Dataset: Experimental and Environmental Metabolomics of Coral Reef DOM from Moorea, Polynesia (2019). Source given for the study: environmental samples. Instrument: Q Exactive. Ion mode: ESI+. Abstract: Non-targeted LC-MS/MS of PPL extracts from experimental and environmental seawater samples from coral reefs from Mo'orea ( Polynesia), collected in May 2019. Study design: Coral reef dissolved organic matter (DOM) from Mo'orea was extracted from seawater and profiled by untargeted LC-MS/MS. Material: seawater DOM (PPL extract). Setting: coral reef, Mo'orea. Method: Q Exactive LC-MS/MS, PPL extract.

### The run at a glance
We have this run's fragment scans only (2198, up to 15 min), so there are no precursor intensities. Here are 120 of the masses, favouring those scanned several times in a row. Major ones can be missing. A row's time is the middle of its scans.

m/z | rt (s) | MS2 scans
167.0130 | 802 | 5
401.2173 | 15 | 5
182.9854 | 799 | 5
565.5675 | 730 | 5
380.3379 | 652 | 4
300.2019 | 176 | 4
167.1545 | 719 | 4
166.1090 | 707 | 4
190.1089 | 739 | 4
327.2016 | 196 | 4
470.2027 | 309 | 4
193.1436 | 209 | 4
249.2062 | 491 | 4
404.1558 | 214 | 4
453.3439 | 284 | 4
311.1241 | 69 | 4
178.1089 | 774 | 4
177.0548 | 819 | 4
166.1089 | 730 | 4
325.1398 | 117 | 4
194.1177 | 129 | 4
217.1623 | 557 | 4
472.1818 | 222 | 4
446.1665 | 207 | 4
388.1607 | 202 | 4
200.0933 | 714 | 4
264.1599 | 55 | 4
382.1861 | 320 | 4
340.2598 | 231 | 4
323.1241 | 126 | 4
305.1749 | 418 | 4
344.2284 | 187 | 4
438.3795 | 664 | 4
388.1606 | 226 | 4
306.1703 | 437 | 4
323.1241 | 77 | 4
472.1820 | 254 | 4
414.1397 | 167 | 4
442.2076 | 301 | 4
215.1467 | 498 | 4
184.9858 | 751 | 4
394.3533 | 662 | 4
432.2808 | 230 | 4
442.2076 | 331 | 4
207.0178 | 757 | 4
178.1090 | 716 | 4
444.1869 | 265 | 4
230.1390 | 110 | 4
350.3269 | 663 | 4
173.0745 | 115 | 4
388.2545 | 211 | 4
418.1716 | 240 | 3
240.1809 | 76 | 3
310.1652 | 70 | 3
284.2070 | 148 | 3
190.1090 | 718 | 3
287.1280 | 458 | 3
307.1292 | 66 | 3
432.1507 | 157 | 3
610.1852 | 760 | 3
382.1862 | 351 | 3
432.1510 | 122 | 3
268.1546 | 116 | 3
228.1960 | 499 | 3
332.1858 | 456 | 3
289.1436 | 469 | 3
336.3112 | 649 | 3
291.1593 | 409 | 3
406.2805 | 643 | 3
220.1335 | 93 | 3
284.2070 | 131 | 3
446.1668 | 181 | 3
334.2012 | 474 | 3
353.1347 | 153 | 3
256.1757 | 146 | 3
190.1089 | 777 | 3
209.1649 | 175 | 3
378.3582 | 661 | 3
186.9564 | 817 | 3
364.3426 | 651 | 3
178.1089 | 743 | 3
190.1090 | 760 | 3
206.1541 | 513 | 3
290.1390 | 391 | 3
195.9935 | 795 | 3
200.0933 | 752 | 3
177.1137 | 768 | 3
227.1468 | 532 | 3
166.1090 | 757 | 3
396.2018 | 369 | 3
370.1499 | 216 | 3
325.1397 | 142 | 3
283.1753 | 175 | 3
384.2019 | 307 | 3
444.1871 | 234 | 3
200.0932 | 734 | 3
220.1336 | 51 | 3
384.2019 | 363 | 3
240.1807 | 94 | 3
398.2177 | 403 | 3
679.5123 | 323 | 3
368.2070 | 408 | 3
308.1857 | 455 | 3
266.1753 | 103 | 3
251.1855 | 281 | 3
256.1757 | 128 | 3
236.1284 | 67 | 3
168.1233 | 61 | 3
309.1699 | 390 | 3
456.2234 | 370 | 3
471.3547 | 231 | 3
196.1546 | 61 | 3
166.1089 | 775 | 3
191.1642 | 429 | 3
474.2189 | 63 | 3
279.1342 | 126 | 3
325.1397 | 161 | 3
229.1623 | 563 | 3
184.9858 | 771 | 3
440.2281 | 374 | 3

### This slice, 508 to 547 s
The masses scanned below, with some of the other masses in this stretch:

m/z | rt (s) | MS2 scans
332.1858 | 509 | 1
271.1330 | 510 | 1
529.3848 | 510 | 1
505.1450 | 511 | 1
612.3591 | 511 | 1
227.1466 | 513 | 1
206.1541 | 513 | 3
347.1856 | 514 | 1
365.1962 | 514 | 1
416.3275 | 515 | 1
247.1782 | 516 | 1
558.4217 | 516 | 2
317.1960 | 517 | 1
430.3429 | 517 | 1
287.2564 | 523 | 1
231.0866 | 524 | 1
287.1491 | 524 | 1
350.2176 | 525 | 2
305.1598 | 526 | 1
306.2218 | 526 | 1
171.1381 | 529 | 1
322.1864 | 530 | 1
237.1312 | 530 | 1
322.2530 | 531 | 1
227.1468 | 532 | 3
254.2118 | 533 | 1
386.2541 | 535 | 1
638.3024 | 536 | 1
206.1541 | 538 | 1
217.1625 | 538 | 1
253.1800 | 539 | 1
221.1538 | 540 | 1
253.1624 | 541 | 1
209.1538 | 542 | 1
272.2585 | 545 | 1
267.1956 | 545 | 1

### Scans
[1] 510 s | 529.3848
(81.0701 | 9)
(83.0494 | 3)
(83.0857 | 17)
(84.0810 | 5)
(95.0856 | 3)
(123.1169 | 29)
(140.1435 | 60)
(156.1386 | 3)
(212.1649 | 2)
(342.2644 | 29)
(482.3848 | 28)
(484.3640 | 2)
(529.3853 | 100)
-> Ion C28H53N2O7+, likely [M+H]+ of C28H52N2O7; structure open.
Peak formulas, by exact mass: 529.3853 precursor | 342.2644 C19H36NO4+ | 156.1386 C9H18NO+ | 140.1435 C9H18N+ | 123.1169 C9H15+ | 95.0856 C7H11+ | 84.0810 C5H10N+ | 83.0857 C6H11+ | 83.0494 C5H7O+ | 81.0701 C6H9+

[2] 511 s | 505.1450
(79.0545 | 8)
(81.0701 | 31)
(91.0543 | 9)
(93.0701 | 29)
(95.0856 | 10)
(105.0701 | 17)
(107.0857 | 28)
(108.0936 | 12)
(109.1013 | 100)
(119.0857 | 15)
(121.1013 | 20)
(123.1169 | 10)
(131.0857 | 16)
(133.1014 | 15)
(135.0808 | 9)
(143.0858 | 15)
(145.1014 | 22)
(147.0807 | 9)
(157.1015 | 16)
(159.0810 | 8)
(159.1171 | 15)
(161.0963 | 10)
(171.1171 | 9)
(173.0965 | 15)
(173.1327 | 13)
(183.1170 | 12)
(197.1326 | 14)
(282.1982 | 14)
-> Low-mass fragments fit 173.1327 C13H17+, 171.1171 C13H15+, 159.1171 C12H15+, 157.1015 C12H13+, 145.1014 C11H13+, 143.0858 C11H11+, 135.0808 C9H11O+, 133.1014 C10H13+, 131.0857 C10H11+, 123.1169 C9H15+, 121.1013 C9H13+, 119.0857 C9H11+, 109.1013 C8H13+, 107.0857 C8H11+, 105.0701 C8H9+, 95.0856 C7H11+, 93.0701 C7H9+, 91.0543 C7H7+, 81.0701 C6H9+, 79.0545 C6H7+. Candidate ion formulas, none certain: C23H25N2O11+ 0.20. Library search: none.

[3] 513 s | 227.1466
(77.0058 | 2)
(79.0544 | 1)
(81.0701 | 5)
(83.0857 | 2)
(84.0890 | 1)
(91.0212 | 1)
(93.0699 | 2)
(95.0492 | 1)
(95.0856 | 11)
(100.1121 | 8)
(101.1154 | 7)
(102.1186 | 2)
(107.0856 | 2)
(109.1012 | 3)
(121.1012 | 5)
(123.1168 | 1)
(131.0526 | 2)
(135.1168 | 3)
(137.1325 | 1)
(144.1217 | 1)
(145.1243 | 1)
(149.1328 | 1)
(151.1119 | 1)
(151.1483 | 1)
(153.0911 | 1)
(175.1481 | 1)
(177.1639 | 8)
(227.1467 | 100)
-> Ion C13H23OS+, likely [M+H]+ of C13H22OS; structure open. This scan alone may not settle the call.
Peak formulas, by exact mass: 227.1467 precursor | 177.1639 C13H21+ (H2OS lost) | 175.1481 C13H19+ | 151.1483 C11H19+ (C2H4OS lost) | 151.1119 C10H15O+ (C3H8S lost) | 149.1328 C11H17+ (C2H6OS lost) | 137.1325 C10H17+ (C3H6OS lost) | 135.1168 C10H15+ (C3H8OS lost) | 131.0526 C6H11OS+ (C7H12 lost) | 123.1168 C9H15+ | 121.1012 C9H13+ | 109.1012 C8H13+ | 107.0856 C8H11+ | 95.0856 C7H11+ | 95.0492 C6H7O+ | 93.0699 C7H9+ | 91.0212 C3H7OS+ | 83.0857 C6H11+ | 81.0701 C6H9+ | 79.0544 C6H7+ | 77.0058 C2H5OS+

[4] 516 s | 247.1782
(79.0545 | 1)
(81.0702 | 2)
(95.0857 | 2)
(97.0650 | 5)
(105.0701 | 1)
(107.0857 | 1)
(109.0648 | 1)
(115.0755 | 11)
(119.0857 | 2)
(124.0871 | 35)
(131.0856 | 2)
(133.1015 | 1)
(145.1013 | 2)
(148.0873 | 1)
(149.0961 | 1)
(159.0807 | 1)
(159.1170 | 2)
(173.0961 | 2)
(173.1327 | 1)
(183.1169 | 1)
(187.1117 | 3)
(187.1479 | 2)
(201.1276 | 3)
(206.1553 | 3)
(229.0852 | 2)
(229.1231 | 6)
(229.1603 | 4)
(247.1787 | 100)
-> Ion formula C13H24N2NaO+; adduct and structure open. Another ion of the same compound would help confirm this.

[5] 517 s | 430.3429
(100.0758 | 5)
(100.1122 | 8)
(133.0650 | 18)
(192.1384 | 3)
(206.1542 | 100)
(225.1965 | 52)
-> Best ion formula, uncertain: C26H44N3O2+.
Peak formulas, by exact mass: 225.1965 C13H25N2O+ | 206.1542 C13H20NO+ | 133.0650 C9H9O+ | 100.1122 C6H14N+ | 100.0758 C5H10NO+

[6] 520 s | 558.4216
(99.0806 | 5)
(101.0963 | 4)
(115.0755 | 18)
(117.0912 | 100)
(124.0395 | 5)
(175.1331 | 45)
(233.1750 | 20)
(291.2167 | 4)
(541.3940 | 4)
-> [M+NH4]+ of C27H56O10; best candidate, uncertain: PPG (9), CC(O)COC(C)COC(C)COC(C)COC(C)COC(C)COC(C)COC(C)COC(C)CO.
Peak formulas, by exact mass: 233.1750 C12H25O4+ | 175.1331 C9H19O3+ | 117.0912 C6H13O2+ | 115.0755 C6H11O2+ | 101.0963 C6H13O+ | 99.0806 C6H11O+
Ranked candidates for C27H56O10 [M+NH4]+: PPG (9), CC(O)COC(C)COC(C)COC(C)COC(C)COC(C)COC(C)COC(C)COC(C)CO: 0.67 | something else: 0.33

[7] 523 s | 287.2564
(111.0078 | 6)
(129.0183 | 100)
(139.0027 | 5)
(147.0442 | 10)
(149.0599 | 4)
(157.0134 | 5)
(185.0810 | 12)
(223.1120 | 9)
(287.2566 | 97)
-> Best ion formula, uncertain: C20H32N+. What was isolated is the M+1 isotope of that ion.

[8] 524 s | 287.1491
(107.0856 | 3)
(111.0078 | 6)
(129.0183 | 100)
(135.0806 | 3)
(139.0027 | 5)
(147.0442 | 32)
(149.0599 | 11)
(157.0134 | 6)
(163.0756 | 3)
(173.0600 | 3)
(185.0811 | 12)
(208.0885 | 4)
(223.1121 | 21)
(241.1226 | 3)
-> Best ion formula, uncertain: C14H23O6+.
Peak formulas, by exact mass: 185.0811 C9H13O4+ | 157.0134 C6H5O5+ | 149.0599 C9H9O2+ | 147.0442 C9H7O2+ | 129.0183 C5H5O4+ | 111.0078 C5H3O3+

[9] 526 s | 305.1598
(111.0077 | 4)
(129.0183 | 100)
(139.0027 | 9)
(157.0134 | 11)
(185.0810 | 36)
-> [M+H]+ of C14H24O7; a weak lead is 5-butoxy-3-butoxycarbonyl-3-hydroxy-5-oxopentanoic acid, CCCCOC(=O)CC(O)(CC(=O)O)C(=O)OCCCC or something close to it. Likely class: Carboxylic acids and derivatives.
Peak formulas, by exact mass: 185.0810 C9H13O4+ | 157.0134 C6H5O5+ | 129.0183 C5H5O4+ | 111.0077 C5H3O3+
Ranked candidates for C14H24O7 [M+H]+: 5-butoxy-3-butoxycarbonyl-3-hydroxy-5-oxopentanoic acid, CCCCOC(=O)CC(O)(CC(=O)O)C(=O)OCCCC: 0.31 | 1,3-Dibutyl citrate, CCCCOC(=O)CC(O)(CC(=O)OCCCC)C(=O)O: 0.22 | CCCCOC(=O)CC(O)(CC(=O)OCC)C(=O)OCC: 0.03 | something else: 0.44

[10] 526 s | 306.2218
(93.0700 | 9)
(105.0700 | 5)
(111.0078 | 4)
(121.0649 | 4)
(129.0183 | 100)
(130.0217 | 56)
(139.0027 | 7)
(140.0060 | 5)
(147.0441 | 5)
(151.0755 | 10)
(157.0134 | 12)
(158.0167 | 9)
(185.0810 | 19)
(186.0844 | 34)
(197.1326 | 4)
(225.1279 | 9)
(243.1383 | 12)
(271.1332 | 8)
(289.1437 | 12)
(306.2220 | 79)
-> Low-mass fragments fit 105.0700 C8H9+, 93.0700 C7H9+. No confident formula. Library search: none.

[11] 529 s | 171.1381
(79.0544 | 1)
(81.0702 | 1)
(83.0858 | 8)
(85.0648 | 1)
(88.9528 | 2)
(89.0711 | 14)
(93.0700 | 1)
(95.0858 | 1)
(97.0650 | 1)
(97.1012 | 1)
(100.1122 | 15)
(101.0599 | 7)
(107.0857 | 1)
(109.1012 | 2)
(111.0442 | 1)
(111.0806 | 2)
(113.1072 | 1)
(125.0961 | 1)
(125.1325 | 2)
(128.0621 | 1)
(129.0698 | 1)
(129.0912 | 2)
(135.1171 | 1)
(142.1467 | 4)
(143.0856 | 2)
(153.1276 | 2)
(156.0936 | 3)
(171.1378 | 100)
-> Ion C10H19O2+, likely [M+H]+ of C10H18O2; structure open.

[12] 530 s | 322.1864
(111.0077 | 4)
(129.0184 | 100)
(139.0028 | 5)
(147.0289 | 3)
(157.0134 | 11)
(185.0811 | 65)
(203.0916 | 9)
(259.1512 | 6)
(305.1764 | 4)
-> Elutes with scan 9, and together they fit one molecule, C14H24O7, as [M+H]+ there and [M+NH4]+ here. From this scan alone: [M+NH4]+ of C14H24O7; a weak lead is 1,3-Dibutyl citrate, CCCCOC(=O)CC(O)(CC(=O)OCCCC)C(=O)O or something close to it.
Peak formulas, by exact mass: 203.0916 C9H15O5+ | 157.0134 C6H5O5+ | 129.0184 C5H5O4+
Ranked candidates for C14H24O7 [M+NH4]+: 1,3-Dibutyl citrate, CCCCOC(=O)CC(O)(CC(=O)OCCCC)C(=O)O: 0.28 | 5-butoxy-3-butoxycarbonyl-3-hydroxy-5-oxopentanoic acid, CCCCOC(=O)CC(O)(CC(=O)O)C(=O)OCCCC: 0.09 | something else: 0.63

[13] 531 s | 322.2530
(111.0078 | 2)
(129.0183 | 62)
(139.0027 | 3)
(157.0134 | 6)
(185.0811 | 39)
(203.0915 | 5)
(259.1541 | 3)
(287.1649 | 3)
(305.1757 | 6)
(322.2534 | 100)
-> No confident formula. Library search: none.

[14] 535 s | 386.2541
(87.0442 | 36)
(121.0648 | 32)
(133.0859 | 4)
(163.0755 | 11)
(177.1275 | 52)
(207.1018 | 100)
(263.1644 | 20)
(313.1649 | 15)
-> Likely Cc1cc(CCC(=O)OCCOCCOCCO)cc(C(C)(C)C)c1O (C20H32O6, [M+NH4]+).
Peak formulas, by exact mass: 313.1649 C16H25O6+ (C4H11N lost) | 207.1018 C12H15O3+ | 177.1275 C12H17O+ | 163.0755 C10H11O2+ | 121.0648 C8H9O+ | 87.0442 C4H7O2+
Ranked candidates for C20H32O6 [M+NH4]+: Cc1cc(CCC(=O)OCCOCCOCCO)cc(C(C)(C)C)c1O: 0.80 | something else: 0.20

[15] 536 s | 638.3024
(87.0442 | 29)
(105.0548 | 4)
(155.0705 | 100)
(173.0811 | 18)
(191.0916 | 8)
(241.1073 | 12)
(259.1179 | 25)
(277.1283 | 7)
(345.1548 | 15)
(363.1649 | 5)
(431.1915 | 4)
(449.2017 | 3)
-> Likely CC(O)CC(=O)OC(C)CC(=O)OC(C)CC(=O)OC(C)CC(=O)OC(C)CC(=O)OC(C)CC(=O)OC(C)CC(=O)O (C28H44O15, [M+NH4]+).
Peak formulas, by exact mass: 431.1915 C20H31O10+ | 363.1649 C16H27O9+ | 345.1548 C16H25O8+ | 277.1283 C12H21O7+ | 259.1179 C12H19O6+ | 241.1073 C12H17O5+ | 191.0916 C8H15O5+ | 173.0811 C8H13O4+ | 155.0705 C8H11O3+ | 105.0548 C4H9O3+ | 87.0442 C4H7O2+
Ranked candidates for C28H44O15 [M+NH4]+: CC(O)CC(=O)OC(C)CC(=O)OC(C)CC(=O)OC(C)CC(=O)OC(C)CC(=O)OC(C)CC(=O)OC(C)CC(=O)O: 0.75 | something else: 0.25

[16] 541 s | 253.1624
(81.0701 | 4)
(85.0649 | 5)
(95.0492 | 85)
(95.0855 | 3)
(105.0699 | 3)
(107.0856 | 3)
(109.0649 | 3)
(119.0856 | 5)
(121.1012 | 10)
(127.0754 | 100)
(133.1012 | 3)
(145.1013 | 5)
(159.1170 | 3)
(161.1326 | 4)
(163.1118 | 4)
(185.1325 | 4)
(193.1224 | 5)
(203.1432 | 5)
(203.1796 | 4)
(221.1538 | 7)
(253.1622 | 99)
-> Low-mass fragments fit 121.1012 C9H13+, 119.0856 C9H11+, 95.0492 C6H7O+, 85.0649 C5H9O+. No confident formula. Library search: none.

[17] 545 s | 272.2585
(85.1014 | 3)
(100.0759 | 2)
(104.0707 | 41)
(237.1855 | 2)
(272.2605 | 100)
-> [M+H]+ of C16H33NO2; probably 2-(Dodecyldimethylammonio)acetate, CCCCCCCCCCCC[N+](C)(C)CC(=O)[O-] or a near isomer. Likely class: Carboxylic acids and derivatives.
Peak formulas, by exact mass: 272.2605 precursor | 104.0707 C4H10NO2+ | 100.0759 C5H10NO+ | 85.1014 C6H13+

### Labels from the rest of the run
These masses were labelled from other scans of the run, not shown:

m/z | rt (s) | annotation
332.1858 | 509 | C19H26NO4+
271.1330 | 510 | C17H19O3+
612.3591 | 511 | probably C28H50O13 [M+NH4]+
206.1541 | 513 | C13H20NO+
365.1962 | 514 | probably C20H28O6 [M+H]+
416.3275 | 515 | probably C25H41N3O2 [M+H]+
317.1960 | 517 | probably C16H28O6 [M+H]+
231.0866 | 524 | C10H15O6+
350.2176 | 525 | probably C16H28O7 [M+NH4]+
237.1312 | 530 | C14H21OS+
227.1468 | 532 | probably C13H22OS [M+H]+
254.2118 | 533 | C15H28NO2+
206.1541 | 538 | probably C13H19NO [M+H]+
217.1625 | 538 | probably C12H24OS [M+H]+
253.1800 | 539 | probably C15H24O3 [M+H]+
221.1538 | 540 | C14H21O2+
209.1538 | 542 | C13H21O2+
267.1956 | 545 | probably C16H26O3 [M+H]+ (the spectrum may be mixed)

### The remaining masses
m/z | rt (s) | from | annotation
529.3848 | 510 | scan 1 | probably C28H52N2O7 [M+H]+
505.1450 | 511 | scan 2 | no label
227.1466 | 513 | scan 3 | probably C13H22OS [M+H]+
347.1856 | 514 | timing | probably [M+H-H2O]+ of the molecule that gives 365.1962 (C20H28O6)
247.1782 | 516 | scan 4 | probably C13H24N2NaO+
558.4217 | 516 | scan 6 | tentatively PPG (9), C27H56O10 [M+NH4]+, usually a lab contaminant
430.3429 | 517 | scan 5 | tentatively C26H44N3O2+
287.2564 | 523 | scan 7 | perhaps an isotope peak of C20H32N+
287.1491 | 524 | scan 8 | tentatively C14H23O6+
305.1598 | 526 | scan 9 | tentatively 5-butoxy-3-butoxycarbonyl-3-hydroxy-5-oxopentanoic acid or an isomer, C14H24O7 [M+H]+
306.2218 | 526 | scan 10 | no label
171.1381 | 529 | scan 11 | probably C10H18O2 [M+H]+
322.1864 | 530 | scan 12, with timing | tentatively 1,3-Dibutyl citrate or an isomer, C14H24O7 [M+NH4]+, usually a lab contaminant, though it may just be [M+NH4]+ of the molecule that gives 305.1598 (C14H24O7)
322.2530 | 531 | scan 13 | no label
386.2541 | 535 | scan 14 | likely Cc1cc(CCC(=O)OCCOCCOCCO)cc(C(C)(C)C)c1O, C20H32O6 [M+NH4]+, usually a lab contaminant
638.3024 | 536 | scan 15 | likely CC(O)CC(=O)OC(C)CC(=O)OC(C)CC(=O)OC(C)CC(=O)OC(C)CC(=O)OC(C)CC(=O)OC(C)CC(=O)O, C28H44O15 [M+NH4]+, usually a lab contaminant
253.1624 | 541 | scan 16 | no label
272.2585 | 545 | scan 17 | likely 2-(Dodecyldimethylammonio)acetate or an isomer, C16H33NO2 [M+H]+, usually a lab contaminant

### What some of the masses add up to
- At 514 s, 2 masses probably come from one molecule, C20H28O6: 365.1962 [M+H]+ and 347.1856 [M+H-H2O]+.